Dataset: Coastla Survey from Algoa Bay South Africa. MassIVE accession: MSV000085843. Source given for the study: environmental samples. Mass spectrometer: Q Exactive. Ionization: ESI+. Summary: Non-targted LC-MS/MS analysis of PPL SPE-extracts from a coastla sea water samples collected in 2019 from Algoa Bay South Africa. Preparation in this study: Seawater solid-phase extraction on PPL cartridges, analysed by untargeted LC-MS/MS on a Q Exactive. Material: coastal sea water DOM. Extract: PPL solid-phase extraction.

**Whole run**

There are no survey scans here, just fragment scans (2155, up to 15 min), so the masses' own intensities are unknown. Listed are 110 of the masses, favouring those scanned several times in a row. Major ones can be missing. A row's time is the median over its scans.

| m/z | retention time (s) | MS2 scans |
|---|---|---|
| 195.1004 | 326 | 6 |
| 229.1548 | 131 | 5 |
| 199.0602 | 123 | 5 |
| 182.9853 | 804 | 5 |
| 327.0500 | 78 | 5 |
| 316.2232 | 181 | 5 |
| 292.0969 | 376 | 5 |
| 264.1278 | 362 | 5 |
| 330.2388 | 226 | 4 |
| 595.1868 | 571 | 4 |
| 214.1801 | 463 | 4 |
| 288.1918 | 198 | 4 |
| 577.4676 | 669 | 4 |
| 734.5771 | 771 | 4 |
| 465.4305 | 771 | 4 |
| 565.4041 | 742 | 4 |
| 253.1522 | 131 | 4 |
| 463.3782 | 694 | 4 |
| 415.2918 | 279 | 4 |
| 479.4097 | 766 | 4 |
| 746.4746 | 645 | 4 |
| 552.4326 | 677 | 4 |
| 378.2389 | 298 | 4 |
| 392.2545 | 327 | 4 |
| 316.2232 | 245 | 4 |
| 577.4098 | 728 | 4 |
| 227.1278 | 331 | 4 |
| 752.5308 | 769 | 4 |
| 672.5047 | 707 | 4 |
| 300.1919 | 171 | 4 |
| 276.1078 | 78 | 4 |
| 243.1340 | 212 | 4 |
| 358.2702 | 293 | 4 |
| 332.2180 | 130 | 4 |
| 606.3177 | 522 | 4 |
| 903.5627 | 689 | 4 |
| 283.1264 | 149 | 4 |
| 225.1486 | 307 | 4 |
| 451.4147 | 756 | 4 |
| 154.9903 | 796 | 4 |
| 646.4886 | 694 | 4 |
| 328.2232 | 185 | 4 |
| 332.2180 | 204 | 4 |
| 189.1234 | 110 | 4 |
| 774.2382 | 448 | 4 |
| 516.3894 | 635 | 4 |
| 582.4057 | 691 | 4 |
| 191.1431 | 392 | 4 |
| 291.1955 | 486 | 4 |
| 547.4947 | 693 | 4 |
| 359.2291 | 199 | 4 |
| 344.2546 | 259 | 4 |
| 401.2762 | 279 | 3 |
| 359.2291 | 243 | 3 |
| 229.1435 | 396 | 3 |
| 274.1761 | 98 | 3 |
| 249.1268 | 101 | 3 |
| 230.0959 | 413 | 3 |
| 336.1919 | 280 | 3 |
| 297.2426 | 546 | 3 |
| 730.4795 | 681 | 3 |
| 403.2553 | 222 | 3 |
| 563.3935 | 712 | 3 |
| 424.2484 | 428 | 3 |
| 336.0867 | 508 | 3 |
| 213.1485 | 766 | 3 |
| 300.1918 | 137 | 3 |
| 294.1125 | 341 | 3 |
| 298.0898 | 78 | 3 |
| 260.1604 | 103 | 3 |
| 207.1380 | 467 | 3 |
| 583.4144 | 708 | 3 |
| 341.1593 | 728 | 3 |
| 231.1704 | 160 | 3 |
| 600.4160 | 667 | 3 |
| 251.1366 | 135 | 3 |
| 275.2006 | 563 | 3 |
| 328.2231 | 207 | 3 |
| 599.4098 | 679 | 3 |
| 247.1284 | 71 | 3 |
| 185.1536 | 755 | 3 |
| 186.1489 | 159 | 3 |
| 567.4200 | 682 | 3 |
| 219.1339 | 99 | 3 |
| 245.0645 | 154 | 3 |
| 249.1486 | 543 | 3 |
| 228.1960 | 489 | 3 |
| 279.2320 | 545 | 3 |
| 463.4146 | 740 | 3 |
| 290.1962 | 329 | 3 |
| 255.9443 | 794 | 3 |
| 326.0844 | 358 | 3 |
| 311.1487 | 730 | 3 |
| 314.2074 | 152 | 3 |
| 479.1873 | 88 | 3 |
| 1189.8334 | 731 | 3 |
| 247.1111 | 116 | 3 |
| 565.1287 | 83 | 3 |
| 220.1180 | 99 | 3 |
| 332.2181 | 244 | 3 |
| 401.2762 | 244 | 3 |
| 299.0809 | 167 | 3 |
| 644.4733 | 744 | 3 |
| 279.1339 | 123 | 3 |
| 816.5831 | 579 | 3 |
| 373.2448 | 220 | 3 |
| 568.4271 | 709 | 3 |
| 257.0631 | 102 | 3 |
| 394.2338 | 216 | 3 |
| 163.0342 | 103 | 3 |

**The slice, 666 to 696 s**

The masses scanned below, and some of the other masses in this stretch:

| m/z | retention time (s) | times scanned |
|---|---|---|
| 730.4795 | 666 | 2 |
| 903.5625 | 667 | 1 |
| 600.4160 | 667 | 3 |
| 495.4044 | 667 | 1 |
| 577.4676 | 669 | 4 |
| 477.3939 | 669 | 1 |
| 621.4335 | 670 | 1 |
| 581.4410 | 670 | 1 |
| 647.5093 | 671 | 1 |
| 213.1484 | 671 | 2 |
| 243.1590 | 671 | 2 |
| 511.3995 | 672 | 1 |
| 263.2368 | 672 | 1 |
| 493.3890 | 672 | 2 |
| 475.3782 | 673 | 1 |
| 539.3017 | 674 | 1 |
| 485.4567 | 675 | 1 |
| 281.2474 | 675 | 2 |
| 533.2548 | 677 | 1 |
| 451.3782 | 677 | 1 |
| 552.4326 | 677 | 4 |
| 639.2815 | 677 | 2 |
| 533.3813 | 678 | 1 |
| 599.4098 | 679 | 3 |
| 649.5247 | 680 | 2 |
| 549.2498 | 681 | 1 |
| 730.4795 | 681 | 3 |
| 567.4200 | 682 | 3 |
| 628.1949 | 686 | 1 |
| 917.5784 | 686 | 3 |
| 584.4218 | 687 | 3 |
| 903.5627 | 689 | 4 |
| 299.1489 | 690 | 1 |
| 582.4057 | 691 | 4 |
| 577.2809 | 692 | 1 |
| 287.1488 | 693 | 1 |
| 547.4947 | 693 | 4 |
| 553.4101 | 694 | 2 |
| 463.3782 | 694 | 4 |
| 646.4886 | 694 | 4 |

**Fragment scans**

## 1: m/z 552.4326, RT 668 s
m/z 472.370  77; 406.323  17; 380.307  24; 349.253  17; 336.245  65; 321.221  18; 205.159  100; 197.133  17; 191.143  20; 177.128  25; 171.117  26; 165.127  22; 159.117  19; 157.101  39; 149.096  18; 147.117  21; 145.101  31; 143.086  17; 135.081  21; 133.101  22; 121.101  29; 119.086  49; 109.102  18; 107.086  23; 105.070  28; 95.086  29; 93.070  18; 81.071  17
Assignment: Small ions: 157.101 C12H13+, 145.101 C11H13+, 121.101 C9H13+, 119.086 C9H11+, 95.086 C7H11+.

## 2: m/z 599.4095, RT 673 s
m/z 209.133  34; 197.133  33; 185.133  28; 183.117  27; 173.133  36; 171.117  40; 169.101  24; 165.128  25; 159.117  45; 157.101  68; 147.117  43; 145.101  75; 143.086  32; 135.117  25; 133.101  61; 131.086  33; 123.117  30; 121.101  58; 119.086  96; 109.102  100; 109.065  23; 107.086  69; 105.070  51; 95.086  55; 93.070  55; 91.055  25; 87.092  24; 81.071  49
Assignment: Level 3: related to the [M+H]+ ion of Nostoxanthin, CC(C=CC=C(C)C=CC1=C(C)CC(O)C(O)C1(C)C)=CC=CC=C(C)C=CC=C(C)C=CC1=C(C)CC(O)C(O)C1(C)C, with -H2 (-2.0157 Da). That gives C40H54O4 ([M+H]+). The formula is firmer than the structure.

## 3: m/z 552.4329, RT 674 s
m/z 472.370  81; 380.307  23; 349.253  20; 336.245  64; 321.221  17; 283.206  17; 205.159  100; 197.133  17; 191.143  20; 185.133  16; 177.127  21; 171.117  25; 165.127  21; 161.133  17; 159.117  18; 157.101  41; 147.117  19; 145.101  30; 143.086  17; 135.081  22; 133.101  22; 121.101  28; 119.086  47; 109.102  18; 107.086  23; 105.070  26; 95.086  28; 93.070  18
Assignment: Small ions: 157.101 C12H13+, 145.101 C11H13+, 121.101 C9H13+, 119.086 C9H11+, 95.086 C7H11+.

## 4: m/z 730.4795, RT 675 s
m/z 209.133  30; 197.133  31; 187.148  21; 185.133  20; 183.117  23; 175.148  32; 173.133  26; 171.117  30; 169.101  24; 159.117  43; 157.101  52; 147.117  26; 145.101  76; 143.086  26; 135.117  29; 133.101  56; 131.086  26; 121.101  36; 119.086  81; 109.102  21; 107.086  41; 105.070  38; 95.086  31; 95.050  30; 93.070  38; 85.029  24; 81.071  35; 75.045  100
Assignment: Small ions: 157.101 C12H13+, 145.101 C11H13+, 133.101 C10H13+, 119.086 C9H11+, 75.045 C3H7O2+. Formula candidates: C44H64N3O6+, score 0.20.

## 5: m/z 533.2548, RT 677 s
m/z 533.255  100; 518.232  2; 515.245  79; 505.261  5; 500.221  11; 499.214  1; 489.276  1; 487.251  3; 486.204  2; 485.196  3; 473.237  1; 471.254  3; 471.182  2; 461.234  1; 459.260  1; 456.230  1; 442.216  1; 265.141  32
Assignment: Mass differences fit H2O to 515.245. C33H33N4O3+; most likely C33H32N4O3 as [M+H]+. No structure assigned. Class: Tetrapyrroles and derivatives.

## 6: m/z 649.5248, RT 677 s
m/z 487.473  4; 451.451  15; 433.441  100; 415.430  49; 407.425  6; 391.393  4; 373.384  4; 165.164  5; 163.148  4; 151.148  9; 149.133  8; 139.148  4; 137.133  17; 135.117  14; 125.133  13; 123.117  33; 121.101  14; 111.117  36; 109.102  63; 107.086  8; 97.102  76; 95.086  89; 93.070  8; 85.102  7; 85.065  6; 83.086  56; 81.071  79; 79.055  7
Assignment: Assigned ions: 111.117 C8H15+, 109.102 C8H13+, 97.102 C7H13+, 95.086 C7H11+, 83.086 C6H11+, 81.071 C6H9+. Ion formula C36H73O9+; adduct and structure open. Class: Fatty Acyls.

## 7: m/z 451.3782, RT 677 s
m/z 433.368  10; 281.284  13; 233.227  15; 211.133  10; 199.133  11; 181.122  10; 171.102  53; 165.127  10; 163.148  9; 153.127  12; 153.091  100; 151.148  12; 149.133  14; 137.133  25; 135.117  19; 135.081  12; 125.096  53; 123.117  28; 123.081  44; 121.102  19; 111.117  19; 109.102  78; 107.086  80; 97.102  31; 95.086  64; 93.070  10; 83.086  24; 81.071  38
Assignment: Assigned product ions: 153.091 C9H13O2+, 109.102 C8H13+, 107.086 C8H11+. Ion formula probably C28H51O4+.

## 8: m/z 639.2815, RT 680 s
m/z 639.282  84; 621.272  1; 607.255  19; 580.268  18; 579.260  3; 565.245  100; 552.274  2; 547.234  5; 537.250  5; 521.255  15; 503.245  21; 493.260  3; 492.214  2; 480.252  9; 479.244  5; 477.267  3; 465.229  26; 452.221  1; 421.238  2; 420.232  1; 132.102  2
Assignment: Mass differences fit CH4O to 607.255. Ion formula probably C36H39N4O7+.

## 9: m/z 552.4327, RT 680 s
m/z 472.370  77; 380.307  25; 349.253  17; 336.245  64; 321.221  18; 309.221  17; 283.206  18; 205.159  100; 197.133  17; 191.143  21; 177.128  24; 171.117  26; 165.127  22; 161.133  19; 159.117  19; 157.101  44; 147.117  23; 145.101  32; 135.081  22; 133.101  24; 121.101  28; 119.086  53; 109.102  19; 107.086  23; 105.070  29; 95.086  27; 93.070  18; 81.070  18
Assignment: Small ions: 157.101 C12H13+, 145.101 C11H13+, 121.101 C9H13+, 119.086 C9H11+, 105.070 C8H9+.

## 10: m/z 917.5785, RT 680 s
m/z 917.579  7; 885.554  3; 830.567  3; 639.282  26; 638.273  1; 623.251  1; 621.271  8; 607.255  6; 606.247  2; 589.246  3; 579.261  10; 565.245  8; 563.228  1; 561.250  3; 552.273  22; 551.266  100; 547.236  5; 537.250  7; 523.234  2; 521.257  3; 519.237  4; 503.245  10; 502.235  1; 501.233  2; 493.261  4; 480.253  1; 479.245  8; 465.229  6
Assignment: Ion formula probably C56H77N4O7+.
Chance of each structure for C56H76N4O7 [M+H]+:
C=Cc1c(C)c2cc3nc(c4c5nc(cc6[nH]c(cc1[nH]2)c(C)c6CC)C(C)=C5C(=O)OC4(OC)C(=O)OC)C(CCC(=O)OCC=C(C)CCCC(C)CCCC(C)CCCC(C)C)C3C 27%
C=Cc1c2[nH]c(c1C)C=C1N=C(C(=C(O)C(=O)OC)C3=NC(=CC4=NC(=C2)C(C)=C4CC)C(C)=C3C(=O)OC)C(CCC(=O)OCC=C(C)CCCC(C)CCCC(C)CCCC(C)C)C1C 4%
none of these 69%

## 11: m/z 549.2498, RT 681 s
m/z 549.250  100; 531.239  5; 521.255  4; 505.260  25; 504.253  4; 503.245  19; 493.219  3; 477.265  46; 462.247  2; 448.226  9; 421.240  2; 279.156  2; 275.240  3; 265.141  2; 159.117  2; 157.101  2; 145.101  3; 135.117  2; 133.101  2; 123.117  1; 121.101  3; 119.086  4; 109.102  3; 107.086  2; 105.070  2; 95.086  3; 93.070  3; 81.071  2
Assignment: Mass differences fit H2O to 531.239, CO2 to 505.260, CH2O2 to 503.245. C33H33N4O4+; most likely C33H32N4O4 as [M+H]+. No structure assigned. Class: Tetrapyrroles and derivatives.
Chance of each structure for C33H32N4O4 [M+H]+:
C=Cc1c(C)c2cc3nc4c5c6nc(cc7[nH]c(cc1[nH]2)c(C)c7CC)C(C)=C6C(=O)OC5(O)C(=O)CCC4C3C 21%
C=Cc1c(C)c2cc3nc(c4c5[nH]c(cc6nc(cc1[nH]2)C(C)=C6CC)c(C)c5C(=O)OC4=O)C(CCC=O)C3C (in silico) 8%
C=Cc1c(C)c2cc3[nH]c(cc4nc(cc5nc(cc1[nH]2)C(C)=C5CC(=O)O)C(CCC(=O)O)=C4C)c(C)c3C=C 3%
none of these 68%

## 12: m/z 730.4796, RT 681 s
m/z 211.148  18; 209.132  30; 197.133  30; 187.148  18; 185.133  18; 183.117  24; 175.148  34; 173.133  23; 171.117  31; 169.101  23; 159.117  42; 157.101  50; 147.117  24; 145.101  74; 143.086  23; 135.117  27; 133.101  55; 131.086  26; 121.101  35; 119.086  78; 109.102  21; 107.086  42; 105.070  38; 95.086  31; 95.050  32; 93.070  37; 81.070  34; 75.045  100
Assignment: Small ions: 157.101 C12H13+, 145.101 C11H13+, 133.101 C10H13+, 119.086 C9H11+, 75.045 C3H7O2+. Formula candidates: C42H69NO7P+, score 0.22.

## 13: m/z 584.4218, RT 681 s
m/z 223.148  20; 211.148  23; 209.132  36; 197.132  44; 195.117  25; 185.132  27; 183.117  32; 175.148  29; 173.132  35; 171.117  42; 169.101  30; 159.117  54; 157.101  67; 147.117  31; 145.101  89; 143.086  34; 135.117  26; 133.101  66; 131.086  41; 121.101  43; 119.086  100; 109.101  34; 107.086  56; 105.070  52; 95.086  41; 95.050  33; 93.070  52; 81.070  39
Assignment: Small ions: 157.101 C12H13+, 145.101 C11H13+, 133.101 C10H13+, 119.086 C9H11+, 107.086 C8H11+. Formula candidates: C38H54N3O2+, score 0.14.

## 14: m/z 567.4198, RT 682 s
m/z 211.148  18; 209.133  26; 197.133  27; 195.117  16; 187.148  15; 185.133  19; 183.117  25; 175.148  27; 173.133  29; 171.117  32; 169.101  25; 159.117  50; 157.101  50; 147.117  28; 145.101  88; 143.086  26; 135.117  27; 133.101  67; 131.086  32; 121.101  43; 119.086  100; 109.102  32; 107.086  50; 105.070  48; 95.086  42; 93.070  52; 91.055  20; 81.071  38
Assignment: Fragments: 145.101 C11H13+, 133.101 C10H13+, 119.086 C9H11+. Ion formula C40H55O2+; adduct and structure open. Class: Prenol lipids.

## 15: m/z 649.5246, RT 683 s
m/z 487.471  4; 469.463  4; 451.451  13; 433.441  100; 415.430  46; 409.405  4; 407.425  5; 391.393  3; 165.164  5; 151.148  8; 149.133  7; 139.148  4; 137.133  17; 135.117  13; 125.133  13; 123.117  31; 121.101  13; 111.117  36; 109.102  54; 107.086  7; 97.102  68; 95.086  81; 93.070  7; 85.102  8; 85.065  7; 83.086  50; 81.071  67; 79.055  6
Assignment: Assigned ions: 109.102 C8H13+, 97.102 C7H13+, 95.086 C7H11+, 81.071 C6H9+. Ion formula C36H73O9+; adduct and structure open. Class: Fatty Acyls.

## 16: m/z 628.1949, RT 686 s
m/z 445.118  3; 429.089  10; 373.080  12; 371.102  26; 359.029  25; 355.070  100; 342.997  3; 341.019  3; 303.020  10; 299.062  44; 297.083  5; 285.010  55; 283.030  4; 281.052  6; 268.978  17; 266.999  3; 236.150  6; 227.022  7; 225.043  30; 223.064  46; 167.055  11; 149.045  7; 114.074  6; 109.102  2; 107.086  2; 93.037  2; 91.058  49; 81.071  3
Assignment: Reads as siloxane background ion.

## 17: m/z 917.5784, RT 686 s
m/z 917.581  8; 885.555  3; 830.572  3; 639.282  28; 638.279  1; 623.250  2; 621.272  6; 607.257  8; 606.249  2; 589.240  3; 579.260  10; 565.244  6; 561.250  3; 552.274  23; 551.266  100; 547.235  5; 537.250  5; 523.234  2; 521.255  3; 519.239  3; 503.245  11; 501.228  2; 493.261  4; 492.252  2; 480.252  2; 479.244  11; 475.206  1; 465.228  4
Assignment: Ion formula probably C56H77N4O7+.
Chance of each structure for C56H76N4O7 [M+H]+:
C=Cc1c(C)c2cc3nc(c4c5nc(cc6[nH]c(cc1[nH]2)c(C)c6CC)C(C)=C5C(=O)OC4(OC)C(=O)OC)C(CCC(=O)OCC=C(C)CCCC(C)CCCC(C)CCCC(C)C)C3C 27%
C=Cc1c2[nH]c(c1C)C=C1N=C(C(=C(O)C(=O)OC)C3=NC(=CC4=NC(=C2)C(C)=C4CC)C(C)=C3C(=O)OC)C(CCC(=O)OCC=C(C)CCCC(C)CCCC(C)CCCC(C)C)C1C 4%
none of these 69%

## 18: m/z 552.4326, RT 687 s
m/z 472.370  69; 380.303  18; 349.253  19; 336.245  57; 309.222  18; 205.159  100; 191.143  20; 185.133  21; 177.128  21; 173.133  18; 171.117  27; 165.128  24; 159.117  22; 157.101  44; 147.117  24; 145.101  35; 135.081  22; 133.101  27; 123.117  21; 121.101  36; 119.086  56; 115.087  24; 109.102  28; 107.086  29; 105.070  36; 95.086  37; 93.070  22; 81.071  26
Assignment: Small ions: 157.101 C12H13+, 121.101 C9H13+, 119.086 C9H11+, 105.070 C8H9+, 95.086 C7H11+.

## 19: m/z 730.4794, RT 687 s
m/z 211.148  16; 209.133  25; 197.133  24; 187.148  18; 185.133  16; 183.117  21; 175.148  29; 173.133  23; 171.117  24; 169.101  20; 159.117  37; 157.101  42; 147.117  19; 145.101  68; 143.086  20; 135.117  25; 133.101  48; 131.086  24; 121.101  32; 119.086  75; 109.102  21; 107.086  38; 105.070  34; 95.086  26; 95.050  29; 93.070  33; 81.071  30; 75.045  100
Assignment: Small ions: 157.101 C12H13+, 145.101 C11H13+, 133.101 C10H13+, 119.086 C9H11+, 107.086 C8H11+.

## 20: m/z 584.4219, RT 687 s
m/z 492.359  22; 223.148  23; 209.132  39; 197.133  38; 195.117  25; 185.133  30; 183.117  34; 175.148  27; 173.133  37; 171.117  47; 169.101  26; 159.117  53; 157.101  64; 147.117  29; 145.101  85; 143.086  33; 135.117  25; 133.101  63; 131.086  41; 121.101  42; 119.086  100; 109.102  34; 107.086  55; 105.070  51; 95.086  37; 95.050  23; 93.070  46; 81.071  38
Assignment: Small ions: 157.101 C12H13+, 145.101 C11H13+, 133.101 C10H13+, 119.086 C9H11+, 107.086 C8H11+. Formula candidates: C38H54N3O2+, score 0.09.

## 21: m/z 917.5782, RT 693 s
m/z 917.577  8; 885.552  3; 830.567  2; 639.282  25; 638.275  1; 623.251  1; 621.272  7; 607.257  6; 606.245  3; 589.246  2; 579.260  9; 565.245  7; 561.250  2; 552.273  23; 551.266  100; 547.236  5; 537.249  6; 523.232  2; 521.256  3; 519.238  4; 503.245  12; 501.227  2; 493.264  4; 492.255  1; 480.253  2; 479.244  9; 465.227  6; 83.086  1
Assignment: Fragment formulas: 639.282 C36H39N4O7+, 552.273 C30H38N3O7+, 551.266 C33H35N4O4+, 479.244 C29H35O6+. Ion formula probably C56H77N4O7+.
Chance of each structure for C56H76N4O7 [M+H]+:
C=Cc1c(C)c2cc3nc(c4c5nc(cc6[nH]c(cc1[nH]2)c(C)c6CC)C(C)=C5C(=O)OC4(OC)C(=O)OC)C(CCC(=O)OCC=C(C)CCCC(C)CCCC(C)CCCC(C)C)C3C 27%
C=Cc1c2[nH]c(c1C)C=C1N=C(C(=C(O)C(=O)OC)C3=NC(=CC4=NC(=C2)C(C)=C4CC)C(C)=C3C(=O)OC)C(CCC(=O)OCC=C(C)CCCC(C)CCCC(C)CCCC(C)C)C1C 4%
none of these 69%

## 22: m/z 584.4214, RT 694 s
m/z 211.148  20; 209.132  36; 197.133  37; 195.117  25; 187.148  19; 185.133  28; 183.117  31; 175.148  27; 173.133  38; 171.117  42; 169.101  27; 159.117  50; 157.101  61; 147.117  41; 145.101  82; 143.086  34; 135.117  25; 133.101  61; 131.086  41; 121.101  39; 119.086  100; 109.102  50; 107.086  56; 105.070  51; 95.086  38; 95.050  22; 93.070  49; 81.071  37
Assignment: Small ions: 157.101 C12H13+, 145.101 C11H13+, 133.101 C10H13+, 119.086 C9H11+, 107.086 C8H11+. Formula candidates: C38H54N3O2+, score 0.47.

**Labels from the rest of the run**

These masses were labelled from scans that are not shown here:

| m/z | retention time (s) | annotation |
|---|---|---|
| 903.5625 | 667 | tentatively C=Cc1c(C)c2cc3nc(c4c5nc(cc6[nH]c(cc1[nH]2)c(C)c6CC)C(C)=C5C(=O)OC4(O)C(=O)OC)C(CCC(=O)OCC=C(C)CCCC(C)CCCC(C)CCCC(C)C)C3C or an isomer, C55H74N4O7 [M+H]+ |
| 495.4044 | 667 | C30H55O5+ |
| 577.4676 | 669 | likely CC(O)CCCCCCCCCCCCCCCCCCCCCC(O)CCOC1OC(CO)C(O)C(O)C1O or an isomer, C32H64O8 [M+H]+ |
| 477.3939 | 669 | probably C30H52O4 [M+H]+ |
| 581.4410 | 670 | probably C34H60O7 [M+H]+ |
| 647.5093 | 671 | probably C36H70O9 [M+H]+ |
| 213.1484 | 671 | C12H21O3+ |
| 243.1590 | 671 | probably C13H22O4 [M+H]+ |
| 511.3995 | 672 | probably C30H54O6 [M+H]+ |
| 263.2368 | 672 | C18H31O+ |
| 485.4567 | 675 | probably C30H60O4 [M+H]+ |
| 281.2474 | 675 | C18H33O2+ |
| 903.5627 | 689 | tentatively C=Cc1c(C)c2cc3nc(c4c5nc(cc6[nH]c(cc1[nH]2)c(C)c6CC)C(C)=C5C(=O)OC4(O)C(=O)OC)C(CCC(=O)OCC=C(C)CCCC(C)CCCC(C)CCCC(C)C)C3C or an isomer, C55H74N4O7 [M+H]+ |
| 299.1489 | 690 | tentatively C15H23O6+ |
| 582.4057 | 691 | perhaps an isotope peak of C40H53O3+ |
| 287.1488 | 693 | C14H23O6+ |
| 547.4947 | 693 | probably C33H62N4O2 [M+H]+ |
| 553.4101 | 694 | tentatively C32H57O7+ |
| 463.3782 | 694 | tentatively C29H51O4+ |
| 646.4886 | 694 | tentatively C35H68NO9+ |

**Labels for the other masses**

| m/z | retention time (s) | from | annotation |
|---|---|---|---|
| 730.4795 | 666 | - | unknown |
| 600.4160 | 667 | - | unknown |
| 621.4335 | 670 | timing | probably [M+2Na-H]+ of the molecule that gives 577.4676 (C32H64O8) |
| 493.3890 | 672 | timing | probably [M+H-H2O]+ of the molecule that gives 511.3995 (C30H54O6) |
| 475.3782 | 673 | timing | probably [M+H-2H2O]+ of the molecule that gives 511.3995 (C30H54O6) |
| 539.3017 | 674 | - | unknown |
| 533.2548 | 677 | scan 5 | probably C33H32N4O3 [M+H]+ |
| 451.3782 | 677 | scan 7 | tentatively C28H51O4+ |
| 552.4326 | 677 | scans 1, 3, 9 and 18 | unknown |
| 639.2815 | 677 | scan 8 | tentatively C36H39N4O7+ |
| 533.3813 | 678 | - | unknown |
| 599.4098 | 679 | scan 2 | probably C40H54O4 [M+H]+ |
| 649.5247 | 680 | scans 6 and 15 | C36H73O9+ |
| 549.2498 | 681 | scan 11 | probably C33H32N4O4 [M+H]+ |
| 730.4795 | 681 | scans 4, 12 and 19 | unknown |
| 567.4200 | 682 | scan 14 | C40H55O2+ |
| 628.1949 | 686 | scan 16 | probably a siloxane background ion |
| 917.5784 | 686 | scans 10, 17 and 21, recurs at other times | tentatively C56H77N4O7+ (perhaps background, or a peak's tail) |
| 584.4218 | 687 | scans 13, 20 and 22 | unknown |
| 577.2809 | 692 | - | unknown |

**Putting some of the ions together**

- At 669 s, 2 masses probably come from one molecule, likely CC(O)CCCCCCCCCCCCCCCCCCCCCC(O)CCOC1OC(CO)C(O)C(O)C1O or an isomer (C32H64O8): 577.4676 [M+H]+ and 621.4335 [M+2Na-H]+.
- At 672 s, 3 masses probably come from one molecule, C30H54O6: 511.3995 [M+H]+, 493.3890 [M+H-H2O]+ and 475.3782 [M+H-2H2O]+.